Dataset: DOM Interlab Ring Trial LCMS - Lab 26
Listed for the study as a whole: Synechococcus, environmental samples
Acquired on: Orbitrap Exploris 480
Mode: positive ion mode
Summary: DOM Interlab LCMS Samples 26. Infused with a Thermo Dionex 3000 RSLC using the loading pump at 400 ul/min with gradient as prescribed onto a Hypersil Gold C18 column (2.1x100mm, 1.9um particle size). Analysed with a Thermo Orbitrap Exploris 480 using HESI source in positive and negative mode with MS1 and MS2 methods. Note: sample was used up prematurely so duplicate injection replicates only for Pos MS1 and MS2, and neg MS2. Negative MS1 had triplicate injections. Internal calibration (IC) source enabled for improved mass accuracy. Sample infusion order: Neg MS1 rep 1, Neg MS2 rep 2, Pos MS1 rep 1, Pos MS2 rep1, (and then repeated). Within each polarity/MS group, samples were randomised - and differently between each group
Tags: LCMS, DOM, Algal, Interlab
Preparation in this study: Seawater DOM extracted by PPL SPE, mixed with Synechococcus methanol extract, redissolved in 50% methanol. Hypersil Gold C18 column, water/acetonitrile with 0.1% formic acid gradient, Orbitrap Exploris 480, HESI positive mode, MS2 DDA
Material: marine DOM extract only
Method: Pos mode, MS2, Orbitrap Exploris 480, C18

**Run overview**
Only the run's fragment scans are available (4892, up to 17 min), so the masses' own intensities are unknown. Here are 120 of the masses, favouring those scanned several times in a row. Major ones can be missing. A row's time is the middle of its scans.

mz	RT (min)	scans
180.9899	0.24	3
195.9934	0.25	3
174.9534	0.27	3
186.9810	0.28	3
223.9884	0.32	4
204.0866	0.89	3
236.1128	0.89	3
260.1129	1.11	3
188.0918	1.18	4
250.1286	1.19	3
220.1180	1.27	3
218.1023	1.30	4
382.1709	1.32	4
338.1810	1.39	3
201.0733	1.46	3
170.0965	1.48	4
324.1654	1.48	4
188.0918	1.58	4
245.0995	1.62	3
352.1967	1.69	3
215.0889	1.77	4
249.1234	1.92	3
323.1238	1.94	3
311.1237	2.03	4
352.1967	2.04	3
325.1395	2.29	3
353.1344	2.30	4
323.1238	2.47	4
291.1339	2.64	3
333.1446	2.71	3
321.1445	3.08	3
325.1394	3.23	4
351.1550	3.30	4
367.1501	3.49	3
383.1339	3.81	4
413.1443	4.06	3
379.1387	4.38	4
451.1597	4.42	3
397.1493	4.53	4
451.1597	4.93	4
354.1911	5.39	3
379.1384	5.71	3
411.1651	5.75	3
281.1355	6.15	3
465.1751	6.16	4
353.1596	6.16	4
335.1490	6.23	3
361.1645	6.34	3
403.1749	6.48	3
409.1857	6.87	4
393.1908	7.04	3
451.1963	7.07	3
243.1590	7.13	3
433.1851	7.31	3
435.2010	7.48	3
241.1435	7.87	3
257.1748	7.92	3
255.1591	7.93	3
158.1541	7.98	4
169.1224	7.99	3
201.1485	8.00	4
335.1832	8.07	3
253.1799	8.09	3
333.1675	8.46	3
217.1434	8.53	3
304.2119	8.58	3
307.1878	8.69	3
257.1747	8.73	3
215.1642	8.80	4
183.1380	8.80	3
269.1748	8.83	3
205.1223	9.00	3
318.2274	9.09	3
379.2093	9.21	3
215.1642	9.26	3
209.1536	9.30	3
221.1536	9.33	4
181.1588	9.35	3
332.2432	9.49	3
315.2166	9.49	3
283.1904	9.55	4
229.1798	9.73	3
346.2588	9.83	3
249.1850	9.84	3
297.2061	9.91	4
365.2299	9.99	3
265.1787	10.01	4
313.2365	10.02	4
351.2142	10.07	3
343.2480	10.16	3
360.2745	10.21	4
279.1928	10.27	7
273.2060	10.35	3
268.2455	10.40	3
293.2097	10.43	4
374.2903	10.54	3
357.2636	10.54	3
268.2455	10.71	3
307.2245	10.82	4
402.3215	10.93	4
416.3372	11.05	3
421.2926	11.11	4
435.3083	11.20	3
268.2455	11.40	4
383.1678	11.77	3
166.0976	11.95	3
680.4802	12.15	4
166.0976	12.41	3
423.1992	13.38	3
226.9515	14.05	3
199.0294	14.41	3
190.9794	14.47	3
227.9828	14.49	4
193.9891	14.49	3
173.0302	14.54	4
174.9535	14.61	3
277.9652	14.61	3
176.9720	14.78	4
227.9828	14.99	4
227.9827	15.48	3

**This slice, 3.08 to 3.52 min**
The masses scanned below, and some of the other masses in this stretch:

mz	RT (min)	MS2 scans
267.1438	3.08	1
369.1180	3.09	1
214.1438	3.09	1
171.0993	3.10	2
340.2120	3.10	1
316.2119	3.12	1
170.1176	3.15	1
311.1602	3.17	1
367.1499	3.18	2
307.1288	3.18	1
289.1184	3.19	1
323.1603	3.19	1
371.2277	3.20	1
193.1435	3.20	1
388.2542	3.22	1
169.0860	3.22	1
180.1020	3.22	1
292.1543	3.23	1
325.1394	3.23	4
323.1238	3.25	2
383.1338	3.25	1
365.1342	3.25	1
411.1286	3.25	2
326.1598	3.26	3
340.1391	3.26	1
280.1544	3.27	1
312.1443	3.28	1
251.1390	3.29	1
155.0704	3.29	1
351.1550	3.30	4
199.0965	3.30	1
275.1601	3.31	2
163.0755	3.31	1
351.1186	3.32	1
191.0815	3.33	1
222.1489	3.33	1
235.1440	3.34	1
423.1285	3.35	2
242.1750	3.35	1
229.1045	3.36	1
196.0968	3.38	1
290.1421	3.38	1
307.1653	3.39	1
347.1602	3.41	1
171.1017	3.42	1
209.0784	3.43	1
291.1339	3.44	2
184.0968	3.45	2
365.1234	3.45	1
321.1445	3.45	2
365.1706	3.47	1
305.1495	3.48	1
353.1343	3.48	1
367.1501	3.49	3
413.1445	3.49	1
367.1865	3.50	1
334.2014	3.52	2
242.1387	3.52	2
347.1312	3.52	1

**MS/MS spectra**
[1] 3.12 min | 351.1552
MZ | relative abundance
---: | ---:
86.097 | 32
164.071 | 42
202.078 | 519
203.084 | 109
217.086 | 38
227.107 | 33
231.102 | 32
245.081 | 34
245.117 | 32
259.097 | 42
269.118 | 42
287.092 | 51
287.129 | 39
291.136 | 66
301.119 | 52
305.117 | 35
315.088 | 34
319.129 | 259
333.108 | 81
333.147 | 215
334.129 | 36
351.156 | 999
Peaks explained: 319.129 C16H19N2O5+, 301.119 C16H17N2O4+, 287.092 C16H15O5+. Ion formula C17H23N2O6+; adduct and structure open.

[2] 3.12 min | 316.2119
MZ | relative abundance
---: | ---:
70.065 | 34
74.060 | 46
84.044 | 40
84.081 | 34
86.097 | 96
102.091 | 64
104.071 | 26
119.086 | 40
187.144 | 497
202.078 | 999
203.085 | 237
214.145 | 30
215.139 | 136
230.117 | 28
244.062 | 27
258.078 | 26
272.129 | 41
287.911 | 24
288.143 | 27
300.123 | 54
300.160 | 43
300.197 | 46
Tentative composition C16H30NO5+. This scan alone may not settle the call. Much of the strong signal is not assigned to this ion.

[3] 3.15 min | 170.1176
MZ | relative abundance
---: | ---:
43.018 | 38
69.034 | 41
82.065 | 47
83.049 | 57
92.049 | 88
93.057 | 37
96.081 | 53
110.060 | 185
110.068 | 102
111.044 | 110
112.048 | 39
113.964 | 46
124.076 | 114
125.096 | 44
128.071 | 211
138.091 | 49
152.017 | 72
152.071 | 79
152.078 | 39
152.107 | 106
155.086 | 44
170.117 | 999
Fragment formulas: 128.071 C6H10NO2+, 124.076 C7H10NO+, 111.044 C6H7O2+, 110.060 C6H8NO+. Ion formula C9H16NO2+; adduct and structure open.

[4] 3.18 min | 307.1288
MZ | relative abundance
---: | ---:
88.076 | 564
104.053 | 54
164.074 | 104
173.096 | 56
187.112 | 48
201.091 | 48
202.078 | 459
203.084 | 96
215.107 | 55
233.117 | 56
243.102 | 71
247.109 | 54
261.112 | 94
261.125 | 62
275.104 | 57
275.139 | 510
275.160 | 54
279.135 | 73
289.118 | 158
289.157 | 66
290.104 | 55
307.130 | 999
Precursor loses H2O to 289.118, CH4O to 275.104. Tentative composition C15H19N2O5+. This spectrum alone may not be enough to confirm it.

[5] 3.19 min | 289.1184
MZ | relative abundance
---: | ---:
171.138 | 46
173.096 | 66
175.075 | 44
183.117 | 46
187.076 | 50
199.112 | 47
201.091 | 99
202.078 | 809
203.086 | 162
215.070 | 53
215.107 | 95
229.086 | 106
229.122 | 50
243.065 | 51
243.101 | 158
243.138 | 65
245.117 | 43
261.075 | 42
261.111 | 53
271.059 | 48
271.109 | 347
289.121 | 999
Precursor loses H2O to 271.109. Low-mass fragments fit 171.138 C10H19O2+.

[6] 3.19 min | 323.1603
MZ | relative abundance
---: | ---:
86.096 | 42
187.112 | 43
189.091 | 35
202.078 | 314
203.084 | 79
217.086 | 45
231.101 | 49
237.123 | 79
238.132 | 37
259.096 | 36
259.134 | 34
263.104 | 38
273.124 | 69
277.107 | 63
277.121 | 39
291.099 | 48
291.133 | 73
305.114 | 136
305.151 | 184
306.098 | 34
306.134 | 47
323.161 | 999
Precursor loses NH3 to 306.134, CH4O to 291.133. Tentative composition C16H23N2O5+. This spectrum alone may not be enough to confirm it.

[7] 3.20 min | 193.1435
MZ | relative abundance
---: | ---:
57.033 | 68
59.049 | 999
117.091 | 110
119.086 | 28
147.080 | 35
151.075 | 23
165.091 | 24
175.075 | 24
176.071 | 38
Assigned product ions: 117.091 C6H13O2+, 59.049 C3H7O+, 57.033 C3H5O+. Ion C9H21O4+, likely [M+H]+ of C9H20O4; structure open.
Ranked candidates for C9H20O4 [M+H]+:
2-[2-(2-hydroxypropoxy)propoxy]propan-1-ol, CC(O)COC(C)COC(C)CO, p=0.33
3-[3-(3-hydroxypropoxy)propoxy]propan-1-ol, OCCCOCCCOCCCO, p=0.07
not listed, p=0.60

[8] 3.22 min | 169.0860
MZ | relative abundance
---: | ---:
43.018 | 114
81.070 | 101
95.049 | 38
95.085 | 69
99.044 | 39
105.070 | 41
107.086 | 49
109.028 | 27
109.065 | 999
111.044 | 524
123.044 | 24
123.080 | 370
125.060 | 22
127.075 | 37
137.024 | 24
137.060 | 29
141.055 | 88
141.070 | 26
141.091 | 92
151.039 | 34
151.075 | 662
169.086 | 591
Fragment formulas: 151.075 C9H11O2+, 111.044 C6H7O2+, 109.065 C7H9O+. Ion formula C9H13O3+; adduct and structure open.
Ranked candidates for C9H12O3 [M+H]+:
3-methyl-2-(3-oxobutyl)-2H-furan-5-one, CC(=O)CCC1OC(=O)C=C1C, p=0.09
Epoxyoxophorone, CC1(C)CC(=O)C2OC2(C)C1=O, p=0.04
2-(3-oxobutyl)cyclopentane-1,3-dione, CC(=O)CCC1C(=O)CCC1=O, p=0.03
CC(=O)CCC1=C(C)COC1=O (in silico), p=0.03
not listed, p=0.81

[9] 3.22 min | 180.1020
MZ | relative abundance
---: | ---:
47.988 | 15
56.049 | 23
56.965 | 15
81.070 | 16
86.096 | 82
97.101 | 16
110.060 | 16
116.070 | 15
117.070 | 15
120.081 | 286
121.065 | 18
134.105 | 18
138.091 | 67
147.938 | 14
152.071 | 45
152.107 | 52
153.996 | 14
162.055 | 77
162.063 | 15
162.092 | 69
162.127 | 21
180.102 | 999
Assigned ions: 162.092 C10H12NO+, 152.107 C9H14NO+, 152.071 C8H10NO2+, 138.091 C8H12NO+, 120.081 C8H10N+, 56.049 C3H6N+. Ion C10H14NO2+, likely [M+H]+ of C10H13NO2; structure open.

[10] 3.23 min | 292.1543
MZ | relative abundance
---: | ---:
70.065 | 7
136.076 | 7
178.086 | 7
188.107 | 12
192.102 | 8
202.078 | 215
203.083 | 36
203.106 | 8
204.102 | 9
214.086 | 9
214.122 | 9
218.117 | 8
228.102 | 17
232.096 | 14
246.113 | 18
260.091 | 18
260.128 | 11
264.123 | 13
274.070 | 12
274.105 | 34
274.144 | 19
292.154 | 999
Ion formula C16H22NO4+; adduct and structure open.

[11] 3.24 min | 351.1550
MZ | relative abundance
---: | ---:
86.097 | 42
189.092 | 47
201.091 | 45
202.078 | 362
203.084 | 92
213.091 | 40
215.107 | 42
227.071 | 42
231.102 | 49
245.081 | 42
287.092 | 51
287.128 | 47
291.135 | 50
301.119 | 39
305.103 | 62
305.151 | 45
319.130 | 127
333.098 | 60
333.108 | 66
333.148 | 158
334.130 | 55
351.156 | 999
Fragment formulas: 291.135 C15H19N2O4+, 287.092 C16H15O5+, 245.081 C14H13O4+, 231.102 C14H15O3+, 201.091 C13H13O2+, 189.092 C12H13O2+. Ion formula C17H23N2O6+; adduct and structure open.

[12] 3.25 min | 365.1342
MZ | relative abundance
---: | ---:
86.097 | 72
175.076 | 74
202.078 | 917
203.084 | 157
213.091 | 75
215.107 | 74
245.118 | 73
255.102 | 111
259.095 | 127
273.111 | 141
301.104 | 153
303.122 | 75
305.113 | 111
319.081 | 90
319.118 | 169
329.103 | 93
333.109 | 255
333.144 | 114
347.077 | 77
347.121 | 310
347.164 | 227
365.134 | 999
Precursor loses C2H4O2 to 305.113. Low-mass fragments fit 86.097 C5H12N+.

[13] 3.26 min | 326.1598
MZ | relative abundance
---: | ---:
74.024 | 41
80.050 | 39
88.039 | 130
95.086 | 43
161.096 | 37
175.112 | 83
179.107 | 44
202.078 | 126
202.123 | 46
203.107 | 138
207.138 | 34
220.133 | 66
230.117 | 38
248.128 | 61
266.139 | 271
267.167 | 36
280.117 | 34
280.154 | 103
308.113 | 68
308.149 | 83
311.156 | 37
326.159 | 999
Fragments: 280.154 C15H22NO4+, 266.139 C14H20NO4+, 203.107 C13H15O2+, 88.039 C3H6NO2+. Ion C16H24NO6+, likely [M+H]+ of C16H23NO6; structure open.

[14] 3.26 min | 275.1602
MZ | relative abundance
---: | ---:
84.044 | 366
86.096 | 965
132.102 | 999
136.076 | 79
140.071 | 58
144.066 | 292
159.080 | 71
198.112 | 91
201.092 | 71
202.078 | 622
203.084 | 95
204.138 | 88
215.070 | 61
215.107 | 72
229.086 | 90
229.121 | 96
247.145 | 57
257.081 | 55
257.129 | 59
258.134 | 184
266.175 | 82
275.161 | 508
Fragment formulas: 132.102 C6H14NO2+, 86.096 C5H12N+. Ion C12H23N2O5+, likely [M+H]+ of C12H22N2O5; structure open.

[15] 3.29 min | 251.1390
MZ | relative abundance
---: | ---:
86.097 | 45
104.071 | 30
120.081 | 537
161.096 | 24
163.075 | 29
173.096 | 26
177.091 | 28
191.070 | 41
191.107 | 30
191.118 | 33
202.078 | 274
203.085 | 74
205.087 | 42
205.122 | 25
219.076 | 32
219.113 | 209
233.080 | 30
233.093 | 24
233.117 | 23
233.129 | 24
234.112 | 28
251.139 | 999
Assigned ions: 219.113 C12H15N2O2+, 205.087 C12H13O3+, 120.081 C8H10N+, 86.097 C5H12N+. Ion C13H19N2O3+, likely [M+H]+ of C13H18N2O3; structure open.

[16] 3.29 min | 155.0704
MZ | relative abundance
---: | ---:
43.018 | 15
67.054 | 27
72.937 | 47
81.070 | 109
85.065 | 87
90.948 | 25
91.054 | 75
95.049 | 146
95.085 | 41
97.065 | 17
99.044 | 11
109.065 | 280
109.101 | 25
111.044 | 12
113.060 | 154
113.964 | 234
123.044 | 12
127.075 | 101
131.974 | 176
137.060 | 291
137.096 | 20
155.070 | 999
Assigned product ions: 137.060 C8H9O2+, 113.060 C6H9O2+, 109.065 C7H9O+. Ion formula C8H11O3+; adduct and structure open.

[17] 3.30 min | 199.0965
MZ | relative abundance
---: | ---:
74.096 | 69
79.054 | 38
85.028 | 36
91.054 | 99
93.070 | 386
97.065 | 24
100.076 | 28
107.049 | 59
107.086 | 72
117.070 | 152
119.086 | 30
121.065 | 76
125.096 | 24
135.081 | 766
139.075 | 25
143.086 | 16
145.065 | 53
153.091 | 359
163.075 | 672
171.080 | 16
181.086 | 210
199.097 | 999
Fragments: 163.075 C10H11O2+, 153.091 C9H13O2+, 135.081 C9H11O+, 93.070 C7H9+. Ion formula C10H15O4+; adduct and structure open.

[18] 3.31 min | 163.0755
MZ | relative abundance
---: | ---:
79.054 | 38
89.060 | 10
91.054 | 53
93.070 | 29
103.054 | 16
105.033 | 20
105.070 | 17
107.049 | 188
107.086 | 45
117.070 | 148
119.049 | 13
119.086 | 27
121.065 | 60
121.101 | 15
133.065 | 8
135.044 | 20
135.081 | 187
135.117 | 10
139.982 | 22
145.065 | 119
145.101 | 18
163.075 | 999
Fragment formulas: 145.065 C10H9O+, 135.081 C9H11O+, 121.065 C8H9O+, 117.070 C9H9+, 107.049 C7H7O+, 91.054 C7H7+. Ion formula C10H11O2+; adduct and structure open.

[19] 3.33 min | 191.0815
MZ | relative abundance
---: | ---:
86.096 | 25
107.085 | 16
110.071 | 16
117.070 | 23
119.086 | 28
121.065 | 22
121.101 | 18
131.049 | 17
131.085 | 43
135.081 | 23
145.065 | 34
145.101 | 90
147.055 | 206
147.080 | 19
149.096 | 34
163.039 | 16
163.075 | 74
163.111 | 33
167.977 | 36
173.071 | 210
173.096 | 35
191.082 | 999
Peaks explained: 173.071 C10H9N2O+, 147.055 C8H7N2O+. Ion formula C10H11N2O2+; adduct and structure open.

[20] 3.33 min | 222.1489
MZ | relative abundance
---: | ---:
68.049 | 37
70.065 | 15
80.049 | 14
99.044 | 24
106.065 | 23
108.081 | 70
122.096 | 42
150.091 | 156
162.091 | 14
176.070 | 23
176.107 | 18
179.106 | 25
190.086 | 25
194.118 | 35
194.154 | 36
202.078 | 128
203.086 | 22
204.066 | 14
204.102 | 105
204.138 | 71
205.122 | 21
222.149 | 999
Peaks explained: 204.138 C13H18NO+, 150.091 C9H12NO+, 122.096 C8H12N+, 108.081 C7H10N+. Ion formula C13H20NO2+; adduct and structure open.

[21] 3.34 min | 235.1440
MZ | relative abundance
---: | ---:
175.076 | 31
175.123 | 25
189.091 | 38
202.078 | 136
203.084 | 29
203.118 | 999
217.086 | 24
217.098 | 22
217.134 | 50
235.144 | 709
Fragment formulas: 217.134 C13H17N2O+, 203.118 C12H15N2O+. Ion C13H19N2O2+, likely [M+H]+ of C13H18N2O2; structure open.

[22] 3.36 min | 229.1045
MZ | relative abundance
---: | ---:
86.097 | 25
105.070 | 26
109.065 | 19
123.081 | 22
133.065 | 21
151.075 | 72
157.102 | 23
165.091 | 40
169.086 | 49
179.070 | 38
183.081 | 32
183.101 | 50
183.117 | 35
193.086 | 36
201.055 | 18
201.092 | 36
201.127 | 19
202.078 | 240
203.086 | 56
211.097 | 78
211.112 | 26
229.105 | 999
Low-mass fragments fit 157.102 C12H13+, 105.070 C8H9+, 86.097 C5H12N+.

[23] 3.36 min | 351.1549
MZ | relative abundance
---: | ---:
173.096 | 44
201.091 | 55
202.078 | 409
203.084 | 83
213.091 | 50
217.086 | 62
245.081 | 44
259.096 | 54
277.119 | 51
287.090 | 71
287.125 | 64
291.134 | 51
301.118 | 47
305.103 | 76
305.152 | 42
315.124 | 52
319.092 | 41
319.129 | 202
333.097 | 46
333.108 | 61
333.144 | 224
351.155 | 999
Fragment formulas: 333.144 C17H21N2O5+, 319.129 C16H19N2O5+, 305.103 C16H17O6+, 217.086 C13H13O3+. Ion formula C17H23N2O6+; adduct and structure open.

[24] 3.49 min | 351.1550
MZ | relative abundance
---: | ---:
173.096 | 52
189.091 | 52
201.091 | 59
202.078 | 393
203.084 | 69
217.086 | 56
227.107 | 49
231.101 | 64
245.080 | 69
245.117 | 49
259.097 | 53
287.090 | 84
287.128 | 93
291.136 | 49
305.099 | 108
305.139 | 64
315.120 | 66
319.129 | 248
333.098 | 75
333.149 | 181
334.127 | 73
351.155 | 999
Assigned ions: 319.129 C16H19N2O5+, 259.097 C15H15O4+, 245.080 C14H13O4+, 231.101 C14H15O3+, 217.086 C13H13O3+, 201.091 C13H13O2+. Ion formula C17H23N2O6+; adduct and structure open.

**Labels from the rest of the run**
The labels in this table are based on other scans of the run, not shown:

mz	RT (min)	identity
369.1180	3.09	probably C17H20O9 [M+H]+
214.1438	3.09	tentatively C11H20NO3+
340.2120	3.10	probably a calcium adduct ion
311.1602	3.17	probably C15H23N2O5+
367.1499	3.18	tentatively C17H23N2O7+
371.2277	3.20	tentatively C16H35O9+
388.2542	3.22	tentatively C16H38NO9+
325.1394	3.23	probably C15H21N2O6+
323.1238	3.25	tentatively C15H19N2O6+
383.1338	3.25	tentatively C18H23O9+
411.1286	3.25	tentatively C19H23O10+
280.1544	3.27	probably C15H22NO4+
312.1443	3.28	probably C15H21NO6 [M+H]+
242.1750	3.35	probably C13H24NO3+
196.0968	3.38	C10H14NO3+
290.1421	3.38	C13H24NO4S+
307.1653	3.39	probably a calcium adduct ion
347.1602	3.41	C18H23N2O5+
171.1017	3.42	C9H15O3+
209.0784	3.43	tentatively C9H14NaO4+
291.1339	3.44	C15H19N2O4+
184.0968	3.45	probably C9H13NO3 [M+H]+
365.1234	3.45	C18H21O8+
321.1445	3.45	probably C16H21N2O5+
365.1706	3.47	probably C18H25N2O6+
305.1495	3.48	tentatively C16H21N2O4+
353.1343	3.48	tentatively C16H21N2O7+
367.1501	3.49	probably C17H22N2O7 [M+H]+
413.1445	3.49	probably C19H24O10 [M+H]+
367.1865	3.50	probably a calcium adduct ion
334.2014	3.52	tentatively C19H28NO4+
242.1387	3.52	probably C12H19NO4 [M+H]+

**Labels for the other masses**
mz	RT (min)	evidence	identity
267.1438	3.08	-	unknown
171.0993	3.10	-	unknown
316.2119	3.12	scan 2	tentatively C16H30NO5+ (the spectrum may be mixed)
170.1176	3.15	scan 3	C9H16NO2+
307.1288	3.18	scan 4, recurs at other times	tentatively C15H19N2O5+ (perhaps background, or a peak's tail)
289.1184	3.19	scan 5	unknown
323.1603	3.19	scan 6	tentatively C16H23N2O5+
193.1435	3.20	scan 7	probably C9H20O4 [M+H]+
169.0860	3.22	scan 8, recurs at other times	C9H13O3+ (perhaps background, or a peak's tail)
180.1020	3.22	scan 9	probably C10H13NO2 [M+H]+
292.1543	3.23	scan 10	C16H22NO4+
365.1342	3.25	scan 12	unknown
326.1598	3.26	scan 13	probably C16H23NO6 [M+H]+
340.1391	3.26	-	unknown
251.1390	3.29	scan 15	probably C13H18N2O3 [M+H]+
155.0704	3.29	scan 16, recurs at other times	C8H11O3+ (perhaps background, or a peak's tail)
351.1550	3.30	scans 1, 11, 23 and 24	C17H23N2O6+
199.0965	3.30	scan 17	C10H15O4+
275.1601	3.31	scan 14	probably C12H22N2O5 [M+H]+
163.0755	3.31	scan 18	C10H11O2+
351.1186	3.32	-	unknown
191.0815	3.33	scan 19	C10H11N2O2+
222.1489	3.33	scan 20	C13H20NO2+
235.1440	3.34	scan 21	probably C13H18N2O2 [M+H]+
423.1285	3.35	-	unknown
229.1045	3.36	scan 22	unknown
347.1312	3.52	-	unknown